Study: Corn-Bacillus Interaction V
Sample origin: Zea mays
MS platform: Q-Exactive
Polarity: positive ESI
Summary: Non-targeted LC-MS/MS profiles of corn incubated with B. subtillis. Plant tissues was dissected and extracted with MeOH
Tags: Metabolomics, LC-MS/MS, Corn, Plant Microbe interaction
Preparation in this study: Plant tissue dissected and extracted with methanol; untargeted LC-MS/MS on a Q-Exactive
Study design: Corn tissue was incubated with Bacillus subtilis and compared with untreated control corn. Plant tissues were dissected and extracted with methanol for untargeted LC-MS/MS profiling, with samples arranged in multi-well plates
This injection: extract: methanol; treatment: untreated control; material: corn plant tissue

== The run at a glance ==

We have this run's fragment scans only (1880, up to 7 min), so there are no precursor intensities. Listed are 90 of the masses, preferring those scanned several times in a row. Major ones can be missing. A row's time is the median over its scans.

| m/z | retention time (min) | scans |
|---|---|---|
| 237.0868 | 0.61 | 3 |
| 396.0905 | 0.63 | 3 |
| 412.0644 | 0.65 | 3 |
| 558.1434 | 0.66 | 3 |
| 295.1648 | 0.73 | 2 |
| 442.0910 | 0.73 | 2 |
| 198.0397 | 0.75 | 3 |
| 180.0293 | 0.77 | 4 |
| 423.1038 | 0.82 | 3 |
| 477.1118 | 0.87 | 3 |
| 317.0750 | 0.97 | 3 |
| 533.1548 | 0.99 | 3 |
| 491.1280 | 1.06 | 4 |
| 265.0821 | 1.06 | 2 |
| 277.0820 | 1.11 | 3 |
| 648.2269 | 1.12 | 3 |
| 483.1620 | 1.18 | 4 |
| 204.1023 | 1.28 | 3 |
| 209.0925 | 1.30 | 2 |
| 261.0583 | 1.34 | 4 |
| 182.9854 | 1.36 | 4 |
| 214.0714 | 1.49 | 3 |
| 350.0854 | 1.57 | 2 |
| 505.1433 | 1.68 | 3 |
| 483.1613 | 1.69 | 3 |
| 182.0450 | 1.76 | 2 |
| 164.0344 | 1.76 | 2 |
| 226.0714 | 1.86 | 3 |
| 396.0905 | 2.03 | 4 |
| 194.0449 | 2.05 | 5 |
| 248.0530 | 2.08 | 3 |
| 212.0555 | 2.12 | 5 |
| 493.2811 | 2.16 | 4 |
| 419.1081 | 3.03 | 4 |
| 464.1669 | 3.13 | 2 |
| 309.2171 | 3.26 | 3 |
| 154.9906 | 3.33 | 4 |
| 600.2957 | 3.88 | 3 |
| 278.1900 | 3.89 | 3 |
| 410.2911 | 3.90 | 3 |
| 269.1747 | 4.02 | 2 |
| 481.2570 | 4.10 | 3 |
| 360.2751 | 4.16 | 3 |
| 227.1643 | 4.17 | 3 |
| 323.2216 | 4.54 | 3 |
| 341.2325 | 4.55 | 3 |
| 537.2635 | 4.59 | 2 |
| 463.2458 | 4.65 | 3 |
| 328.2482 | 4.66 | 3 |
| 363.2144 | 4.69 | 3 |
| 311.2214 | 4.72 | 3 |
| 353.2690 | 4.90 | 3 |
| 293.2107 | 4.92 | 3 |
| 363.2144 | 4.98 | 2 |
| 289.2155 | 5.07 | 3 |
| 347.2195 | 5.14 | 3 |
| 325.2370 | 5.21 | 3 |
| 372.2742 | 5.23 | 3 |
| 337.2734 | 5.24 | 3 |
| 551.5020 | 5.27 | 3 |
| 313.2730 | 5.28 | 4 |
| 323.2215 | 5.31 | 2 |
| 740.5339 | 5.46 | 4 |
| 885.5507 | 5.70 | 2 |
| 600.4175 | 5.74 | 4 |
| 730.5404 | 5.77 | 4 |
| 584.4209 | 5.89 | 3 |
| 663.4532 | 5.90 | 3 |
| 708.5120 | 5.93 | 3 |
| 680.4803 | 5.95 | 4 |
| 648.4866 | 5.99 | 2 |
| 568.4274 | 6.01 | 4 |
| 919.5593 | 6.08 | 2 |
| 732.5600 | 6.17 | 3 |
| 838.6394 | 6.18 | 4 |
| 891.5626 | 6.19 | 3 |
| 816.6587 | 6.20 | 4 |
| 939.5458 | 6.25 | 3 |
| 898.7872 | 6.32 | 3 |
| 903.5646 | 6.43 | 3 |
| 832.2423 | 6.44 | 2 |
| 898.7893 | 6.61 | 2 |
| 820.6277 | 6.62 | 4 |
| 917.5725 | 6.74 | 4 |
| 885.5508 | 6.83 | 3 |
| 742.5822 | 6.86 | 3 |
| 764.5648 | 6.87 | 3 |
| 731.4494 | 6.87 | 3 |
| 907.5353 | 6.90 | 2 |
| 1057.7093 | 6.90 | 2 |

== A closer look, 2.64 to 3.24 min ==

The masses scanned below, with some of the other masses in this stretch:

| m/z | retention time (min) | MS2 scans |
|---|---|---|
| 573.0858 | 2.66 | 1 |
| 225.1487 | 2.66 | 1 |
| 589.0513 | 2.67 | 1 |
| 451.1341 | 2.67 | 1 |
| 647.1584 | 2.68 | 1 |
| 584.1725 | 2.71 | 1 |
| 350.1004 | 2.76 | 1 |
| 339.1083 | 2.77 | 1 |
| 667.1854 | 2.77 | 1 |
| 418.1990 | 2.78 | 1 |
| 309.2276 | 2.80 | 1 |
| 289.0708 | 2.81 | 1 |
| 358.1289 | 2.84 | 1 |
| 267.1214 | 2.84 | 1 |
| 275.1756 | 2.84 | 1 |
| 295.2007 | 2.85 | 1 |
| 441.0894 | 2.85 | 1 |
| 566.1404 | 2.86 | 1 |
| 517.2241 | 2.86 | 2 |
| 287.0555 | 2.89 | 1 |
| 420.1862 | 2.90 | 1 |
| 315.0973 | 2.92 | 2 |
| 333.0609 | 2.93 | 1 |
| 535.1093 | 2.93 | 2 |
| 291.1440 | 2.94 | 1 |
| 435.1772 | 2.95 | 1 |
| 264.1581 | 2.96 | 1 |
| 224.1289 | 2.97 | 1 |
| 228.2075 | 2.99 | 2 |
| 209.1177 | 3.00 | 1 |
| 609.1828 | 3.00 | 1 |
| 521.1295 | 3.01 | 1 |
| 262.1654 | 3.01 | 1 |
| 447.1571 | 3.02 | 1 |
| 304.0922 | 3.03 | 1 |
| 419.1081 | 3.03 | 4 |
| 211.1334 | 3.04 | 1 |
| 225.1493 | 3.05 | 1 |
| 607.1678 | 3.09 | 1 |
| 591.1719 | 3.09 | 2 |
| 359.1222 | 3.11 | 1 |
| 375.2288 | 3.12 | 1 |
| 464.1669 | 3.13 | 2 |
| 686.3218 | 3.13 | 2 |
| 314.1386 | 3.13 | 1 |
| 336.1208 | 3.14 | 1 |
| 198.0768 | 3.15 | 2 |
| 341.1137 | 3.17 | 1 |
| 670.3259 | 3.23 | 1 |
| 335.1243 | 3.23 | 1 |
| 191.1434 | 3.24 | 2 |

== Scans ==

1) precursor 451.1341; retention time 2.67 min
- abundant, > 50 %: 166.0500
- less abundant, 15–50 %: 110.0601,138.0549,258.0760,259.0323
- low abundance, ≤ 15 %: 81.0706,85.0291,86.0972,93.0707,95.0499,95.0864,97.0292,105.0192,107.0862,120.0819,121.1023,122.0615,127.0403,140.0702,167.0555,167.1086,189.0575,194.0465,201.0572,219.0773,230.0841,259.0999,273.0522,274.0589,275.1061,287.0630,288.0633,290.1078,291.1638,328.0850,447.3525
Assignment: Best ion formula, uncertain: C20H23N2O10+. Another ion of the same compound would help confirm this. (p = 0.71).
Peak assignments:
- 85.0291 C4H5O2+
- 86.0972 C5H12N+
- 93.0707 C7H9+
- 95.0864 C7H11+
- 97.0292 C5H5O2+
- 110.0601 C6H8NO+
- 138.0549 C7H8NO2+
- 166.0500 C8H8NO3+
- 219.0773 C11H11N2O3+
- 230.0841 C16H10N2+•
- 258.0760 C14H12NO4+
- 259.0323 C9H9NO8+•
- 259.0999 C18H13NO+•
- 273.0522 C13H9N2O5+
- 275.1061 C19H15O2+

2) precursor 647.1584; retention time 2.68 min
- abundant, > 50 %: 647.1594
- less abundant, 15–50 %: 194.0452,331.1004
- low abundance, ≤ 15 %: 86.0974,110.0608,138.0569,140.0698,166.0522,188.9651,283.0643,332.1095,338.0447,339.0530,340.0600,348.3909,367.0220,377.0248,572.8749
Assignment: Ion formula C28H32NaO16+; adduct and structure open. (p = 1.00). Class: Flavonoids.
Peak assignments:
- 339.0530 C9H16NaO12+
- 377.0248 C18H10NaO8+
- 647.1594 precursor

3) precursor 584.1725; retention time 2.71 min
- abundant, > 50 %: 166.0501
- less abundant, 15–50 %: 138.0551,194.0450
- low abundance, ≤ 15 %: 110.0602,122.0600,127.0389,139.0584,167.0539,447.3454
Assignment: Best ion formula, uncertain: C24H30N3O14+. (p = 0.50).
Peak assignments:
- 110.0602 C6H8NO+
- 138.0551 C7H8NO2+
- 166.0501 C8H8NO3+
- 194.0450 C9H8NO4+

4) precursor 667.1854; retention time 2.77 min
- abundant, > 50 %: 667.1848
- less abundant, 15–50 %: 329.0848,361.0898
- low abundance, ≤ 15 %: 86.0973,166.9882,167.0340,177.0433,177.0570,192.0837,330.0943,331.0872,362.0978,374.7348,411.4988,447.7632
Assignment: C28H36NaO17+; most likely C28H36O17 as [M+Na]+. No structure assigned. (p = 0.93). Class: Carboxylic acids and derivatives.
Peak assignments:
- 167.0340 C8H7O4+
- 667.1848 precursor

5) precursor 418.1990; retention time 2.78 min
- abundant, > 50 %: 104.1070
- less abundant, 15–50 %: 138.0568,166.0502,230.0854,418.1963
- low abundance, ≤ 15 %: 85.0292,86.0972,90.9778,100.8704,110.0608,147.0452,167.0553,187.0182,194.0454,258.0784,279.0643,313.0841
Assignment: By mass alone: 110.0608 C6H8NO+, 104.1070 C5H14NO+, 86.0972 C5H12N+. Often a marker: 104.1070 (choline); isomers are possible.

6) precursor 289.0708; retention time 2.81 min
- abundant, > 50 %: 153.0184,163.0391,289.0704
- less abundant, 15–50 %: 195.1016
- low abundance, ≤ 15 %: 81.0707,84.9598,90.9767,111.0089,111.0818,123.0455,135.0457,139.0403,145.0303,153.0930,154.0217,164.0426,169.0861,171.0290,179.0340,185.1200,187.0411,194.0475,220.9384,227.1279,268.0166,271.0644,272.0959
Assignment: C15H13O6+; most likely C15H12O6 as [M+H]+. No structure assigned. (p = 1.00).
Peak assignments:
- 153.0184 C7H5O4+
- 163.0391 C9H7O3+
- 171.0290 C7H7O5+
- 179.0340 C9H7O4+
- 289.0704 precursor
Possible structures for C15H12O6 [M+H]+ (probability):
- Eriodictyol, O=C1CC(c2ccc(O)c(O)c2)Oc2cc(O)cc(O)c21 17%
- 2',3,4,4',6'-pentahydroxychalcone, O=C(C=Cc1ccc(O)c(O)c1)c1c(O)cc(O)cc1O 7%
- something else 76%

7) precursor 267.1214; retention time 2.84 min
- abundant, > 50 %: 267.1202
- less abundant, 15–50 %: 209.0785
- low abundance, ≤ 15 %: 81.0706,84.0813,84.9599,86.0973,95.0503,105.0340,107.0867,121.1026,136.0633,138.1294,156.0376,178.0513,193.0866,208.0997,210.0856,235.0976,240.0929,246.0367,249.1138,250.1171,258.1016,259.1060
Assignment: C12H20NaO5+; most likely C12H20O5 as [M+Na]+. No structure assigned. (p = 0.91).
Peak assignments:
- 81.0706 C6H9+
- 105.0340 C7H5O+
- 193.0866 C11H13O3+
- 209.0785 C9H14NaO4+ (loss of C3H6O)
- 267.1202 precursor

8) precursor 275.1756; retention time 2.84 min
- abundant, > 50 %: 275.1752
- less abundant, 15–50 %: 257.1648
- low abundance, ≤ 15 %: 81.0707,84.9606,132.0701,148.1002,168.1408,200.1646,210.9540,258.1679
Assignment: Ion formula C16H23N2O2+; adduct and structure open. (p = 0.97).
Peak assignments:
- 257.1648 C16H21N2O+ (loss of H2O)
- 275.1752 precursor

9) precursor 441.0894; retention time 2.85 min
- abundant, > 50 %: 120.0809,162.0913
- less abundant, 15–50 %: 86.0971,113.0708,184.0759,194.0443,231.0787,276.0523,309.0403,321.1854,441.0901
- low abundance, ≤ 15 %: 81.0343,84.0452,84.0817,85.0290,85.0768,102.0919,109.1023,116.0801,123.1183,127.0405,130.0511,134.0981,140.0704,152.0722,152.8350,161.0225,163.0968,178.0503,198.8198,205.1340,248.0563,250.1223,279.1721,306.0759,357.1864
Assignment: By mass alone: 120.0809 C8H10N+, 113.0708 C5H9N2O+, 102.0919 C5H12NO+, 86.0971 C5H12N+, 85.0768 C4H9N2+, 85.0290 C4H5O2+, 84.0817 C5H10N+, 84.0452 C4H6NO+, 81.0343 C5H5O+. Often a marker: 120.0809 (phenylalanine immonium); isomers are possible. Tentative formulas, best first: C17H21N4O6S2+ 0.12.

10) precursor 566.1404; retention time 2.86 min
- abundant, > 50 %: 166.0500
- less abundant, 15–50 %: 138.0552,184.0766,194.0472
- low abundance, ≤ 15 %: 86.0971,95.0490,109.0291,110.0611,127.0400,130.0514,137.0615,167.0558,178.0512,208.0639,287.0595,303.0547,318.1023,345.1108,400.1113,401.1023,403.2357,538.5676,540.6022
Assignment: By mass alone: 110.0611 C6H8NO+, 86.0971 C5H12N+.

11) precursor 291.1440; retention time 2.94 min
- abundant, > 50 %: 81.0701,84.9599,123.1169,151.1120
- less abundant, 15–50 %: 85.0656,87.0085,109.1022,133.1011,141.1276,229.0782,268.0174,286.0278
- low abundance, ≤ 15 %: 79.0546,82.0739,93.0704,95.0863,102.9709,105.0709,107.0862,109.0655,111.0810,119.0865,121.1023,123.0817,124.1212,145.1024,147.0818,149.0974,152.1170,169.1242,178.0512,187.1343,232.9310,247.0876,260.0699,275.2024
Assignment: C13H23O7+; most likely C13H22O7 as [M+H]+. No structure assigned. (p = 0.95).
Peak assignments:
- 79.0546 C6H7+
- 81.0701 C6H9+
- 85.0656 C5H9O+
- 87.0085 C3H3O3+
- 93.0704 C7H9+
- 95.0863 C7H11+
- 105.0709 C8H9+
- 107.0862 C8H11+
- 109.0655 C7H9O+
- 109.1022 C8H13+
- 111.0810 C7H11O+
- 119.0865 C9H11+
- 123.1169 C9H15+
- 133.1011 C10H13+
- 141.1276 C9H17O+
- 151.1120 C10H15O+

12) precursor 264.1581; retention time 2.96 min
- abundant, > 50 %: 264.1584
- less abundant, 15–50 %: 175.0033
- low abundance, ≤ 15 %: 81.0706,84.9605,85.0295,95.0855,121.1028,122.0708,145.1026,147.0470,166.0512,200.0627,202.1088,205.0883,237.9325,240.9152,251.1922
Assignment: Ion formula C13H23NNaO3+; adduct and structure open. Another ion of the same compound would help confirm this.

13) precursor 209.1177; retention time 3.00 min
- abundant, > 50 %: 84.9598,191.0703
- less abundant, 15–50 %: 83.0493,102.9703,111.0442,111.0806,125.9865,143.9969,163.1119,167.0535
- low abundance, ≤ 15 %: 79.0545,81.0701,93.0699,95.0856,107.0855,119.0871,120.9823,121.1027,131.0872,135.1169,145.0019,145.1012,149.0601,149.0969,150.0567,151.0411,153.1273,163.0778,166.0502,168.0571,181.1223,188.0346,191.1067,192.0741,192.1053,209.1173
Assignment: Ion formula C12H17O3+; adduct and structure open. A better scan would help confirm this. Much of the strong signal is not assigned to this ion.

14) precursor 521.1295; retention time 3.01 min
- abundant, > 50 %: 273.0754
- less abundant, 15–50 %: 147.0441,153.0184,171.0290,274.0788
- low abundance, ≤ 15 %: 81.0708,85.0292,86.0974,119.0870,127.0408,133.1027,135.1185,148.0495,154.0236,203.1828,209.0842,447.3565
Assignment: C24H25O13+; most likely C24H24O13 as [M+H]+. No structure assigned. (p = 0.94). Class: Flavonoids.
Peak assignments:
- 85.0292 C4H5O2+
- 147.0441 C9H7O2+
- 153.0184 C7H5O4+
- 171.0290 C7H7O5+
- 273.0754 C15H13O5+
Possible structures for C24H24O13 [M+H]+ (probability):
- O=C(O)CC(=O)OCC1OC(Oc2cc(O)c3c(c2)OC(c2ccc(O)cc2)CC3=O)C(O)C(O)C1O 48%
- O=C(O)CC(=O)OCC1OC(Oc2ccc(C3CC(=O)c4c(O)cc(O)cc4O3)cc2)C(O)C(O)C1O (in silico) 4%
- something else 48%

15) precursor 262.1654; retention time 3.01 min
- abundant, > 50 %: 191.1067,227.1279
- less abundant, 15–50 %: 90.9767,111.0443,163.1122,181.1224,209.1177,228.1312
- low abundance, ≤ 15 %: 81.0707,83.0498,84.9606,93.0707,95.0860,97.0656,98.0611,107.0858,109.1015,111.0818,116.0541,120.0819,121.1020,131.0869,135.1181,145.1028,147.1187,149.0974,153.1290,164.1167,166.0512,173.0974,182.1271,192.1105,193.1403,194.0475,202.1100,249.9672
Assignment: Ion formula C12H24NO5+; adduct and structure open. (p = 1.00).
Peak assignments:
- 109.1015 C8H13+
- 111.0443 C6H7O2+
- 121.1020 C9H13+
- 163.1122 C11H15O+
- 181.1224 C11H17O2+
- 191.1067 C12H15O2+
- 209.1177 C12H17O3+ (loss of 2 H2O + NH3)
- 227.1279 C12H19O4+ (loss of H2O + NH3)

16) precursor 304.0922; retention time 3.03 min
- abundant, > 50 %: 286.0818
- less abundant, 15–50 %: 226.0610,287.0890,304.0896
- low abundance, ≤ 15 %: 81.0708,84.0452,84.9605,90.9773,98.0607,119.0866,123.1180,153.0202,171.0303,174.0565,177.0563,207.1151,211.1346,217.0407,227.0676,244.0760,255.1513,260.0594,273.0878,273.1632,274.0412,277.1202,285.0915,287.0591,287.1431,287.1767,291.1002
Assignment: Losses from the precursor: H2O to 286.0818. Tentative formulas, best first: C14H14N3O5+ 0.90; C10H20NNaO6P+ 0.08. Top candidate: [M+H]+ of C14H13N3O5. Under C14H14N3O5+: assigned ions: 286.0818 C14H12N3O4+, 227.0676 C9H11N2O5+, 226.0610 C12H8N3O2+, 98.0607 C5H8NO+.

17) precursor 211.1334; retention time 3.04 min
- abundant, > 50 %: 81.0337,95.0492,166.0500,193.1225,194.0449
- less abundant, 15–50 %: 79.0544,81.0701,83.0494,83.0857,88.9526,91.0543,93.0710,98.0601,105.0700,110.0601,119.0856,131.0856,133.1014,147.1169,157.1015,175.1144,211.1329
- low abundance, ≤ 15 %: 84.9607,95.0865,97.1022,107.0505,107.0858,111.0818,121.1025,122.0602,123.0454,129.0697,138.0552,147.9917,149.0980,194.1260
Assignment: Ion formula C12H19O3+; adduct and structure open. (p = 0.99).
Peak assignments:
- 79.0544 C6H7+
- 81.0337 C5H5O+
- 81.0701 C6H9+
- 83.0494 C5H7O+
- 83.0857 C6H11+
- 91.0543 C7H7+
- 93.0710 C7H9+
- 95.0492 C6H7O+
- 95.0865 C7H11+
- 97.1022 C7H13+
- 105.0700 C8H9+
- 107.0858 C8H11+
- 119.0856 C9H11+ (loss of C3H8O3)
- 129.0697 C10H9+
- 131.0856 C10H11+
- 133.1014 C10H13+ (loss of C2H6O3)
- 147.1169 C11H15+ (loss of CH2O2 + H2O)
- 157.1015 C12H13+ (loss of 3 H2O)
- 193.1225 C12H17O2+ (loss of H2O)
- 211.1329 precursor

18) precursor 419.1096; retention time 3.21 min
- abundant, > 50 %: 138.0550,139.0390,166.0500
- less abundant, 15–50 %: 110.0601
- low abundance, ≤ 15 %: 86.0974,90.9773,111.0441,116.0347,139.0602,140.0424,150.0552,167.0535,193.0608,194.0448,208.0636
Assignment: Best ion formula, uncertain: C24H19O7+. Possibly formed in the source. Much of the strong signal is not assigned to this ion.

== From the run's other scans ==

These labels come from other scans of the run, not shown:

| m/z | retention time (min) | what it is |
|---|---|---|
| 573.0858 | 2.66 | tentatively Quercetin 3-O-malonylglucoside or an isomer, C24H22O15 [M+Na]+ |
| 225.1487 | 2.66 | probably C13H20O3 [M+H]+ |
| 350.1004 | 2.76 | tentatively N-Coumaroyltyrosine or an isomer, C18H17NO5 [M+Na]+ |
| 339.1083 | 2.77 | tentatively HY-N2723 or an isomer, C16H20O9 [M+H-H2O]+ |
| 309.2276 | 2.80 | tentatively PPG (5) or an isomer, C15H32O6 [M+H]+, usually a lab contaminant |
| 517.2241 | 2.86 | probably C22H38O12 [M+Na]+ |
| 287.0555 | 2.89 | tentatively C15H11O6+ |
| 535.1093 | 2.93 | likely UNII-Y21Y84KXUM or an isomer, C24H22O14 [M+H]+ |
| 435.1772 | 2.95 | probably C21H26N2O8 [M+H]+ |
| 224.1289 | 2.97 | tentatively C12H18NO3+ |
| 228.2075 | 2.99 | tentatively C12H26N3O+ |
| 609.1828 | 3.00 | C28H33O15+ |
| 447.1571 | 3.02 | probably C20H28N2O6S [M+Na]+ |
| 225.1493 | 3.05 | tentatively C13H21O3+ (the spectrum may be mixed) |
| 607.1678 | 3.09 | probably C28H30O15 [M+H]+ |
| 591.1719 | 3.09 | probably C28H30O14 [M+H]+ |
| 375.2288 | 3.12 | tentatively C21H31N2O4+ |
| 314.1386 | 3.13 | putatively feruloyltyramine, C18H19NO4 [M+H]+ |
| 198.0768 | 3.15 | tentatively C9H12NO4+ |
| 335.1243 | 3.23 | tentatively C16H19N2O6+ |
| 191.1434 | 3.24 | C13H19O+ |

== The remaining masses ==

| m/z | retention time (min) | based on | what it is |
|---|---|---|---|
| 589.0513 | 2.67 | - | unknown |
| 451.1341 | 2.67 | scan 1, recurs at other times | tentatively C20H23N2O10+ (perhaps background, or a peak's tail) |
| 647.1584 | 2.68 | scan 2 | C28H32NaO16+ |
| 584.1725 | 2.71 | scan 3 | tentatively C24H30N3O14+ |
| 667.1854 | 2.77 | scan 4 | probably C28H36O17 [M+Na]+ |
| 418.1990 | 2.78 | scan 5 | unknown |
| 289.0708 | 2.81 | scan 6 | probably C15H12O6 [M+H]+ |
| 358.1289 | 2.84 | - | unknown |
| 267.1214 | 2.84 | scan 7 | probably C12H20O5 [M+Na]+ |
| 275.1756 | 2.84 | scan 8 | C16H23N2O2+ |
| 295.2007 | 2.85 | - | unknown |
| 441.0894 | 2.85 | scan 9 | unknown |
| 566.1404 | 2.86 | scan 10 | unknown |
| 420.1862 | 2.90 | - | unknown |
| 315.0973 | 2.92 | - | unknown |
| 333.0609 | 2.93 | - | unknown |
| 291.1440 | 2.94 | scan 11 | probably C13H22O7 [M+H]+ |
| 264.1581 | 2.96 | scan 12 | probably C13H23NNaO3+ |
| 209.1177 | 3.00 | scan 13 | probably C12H17O3+ (the spectrum may be mixed) |
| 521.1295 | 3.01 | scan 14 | probably C24H24O13 [M+H]+ |
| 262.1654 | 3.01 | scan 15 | C12H24NO5+ |
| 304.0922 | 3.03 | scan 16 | unknown |
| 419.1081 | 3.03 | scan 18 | tentatively C24H19O7+ (the spectrum may be mixed) |
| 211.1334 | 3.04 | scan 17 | C12H19O3+ |
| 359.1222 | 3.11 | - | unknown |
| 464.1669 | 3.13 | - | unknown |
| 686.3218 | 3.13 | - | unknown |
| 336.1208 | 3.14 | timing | probably [M+Na]+ of the molecule that gives 314.1386 (putatively feruloyltyramine) |
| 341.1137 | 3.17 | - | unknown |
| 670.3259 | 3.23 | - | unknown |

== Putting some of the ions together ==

- At 3.13 min, 2 masses probably come from one molecule, putatively feruloyltyramine (C18H19NO4): 314.1386 [M+H]+ and 336.1208 [M+Na]+.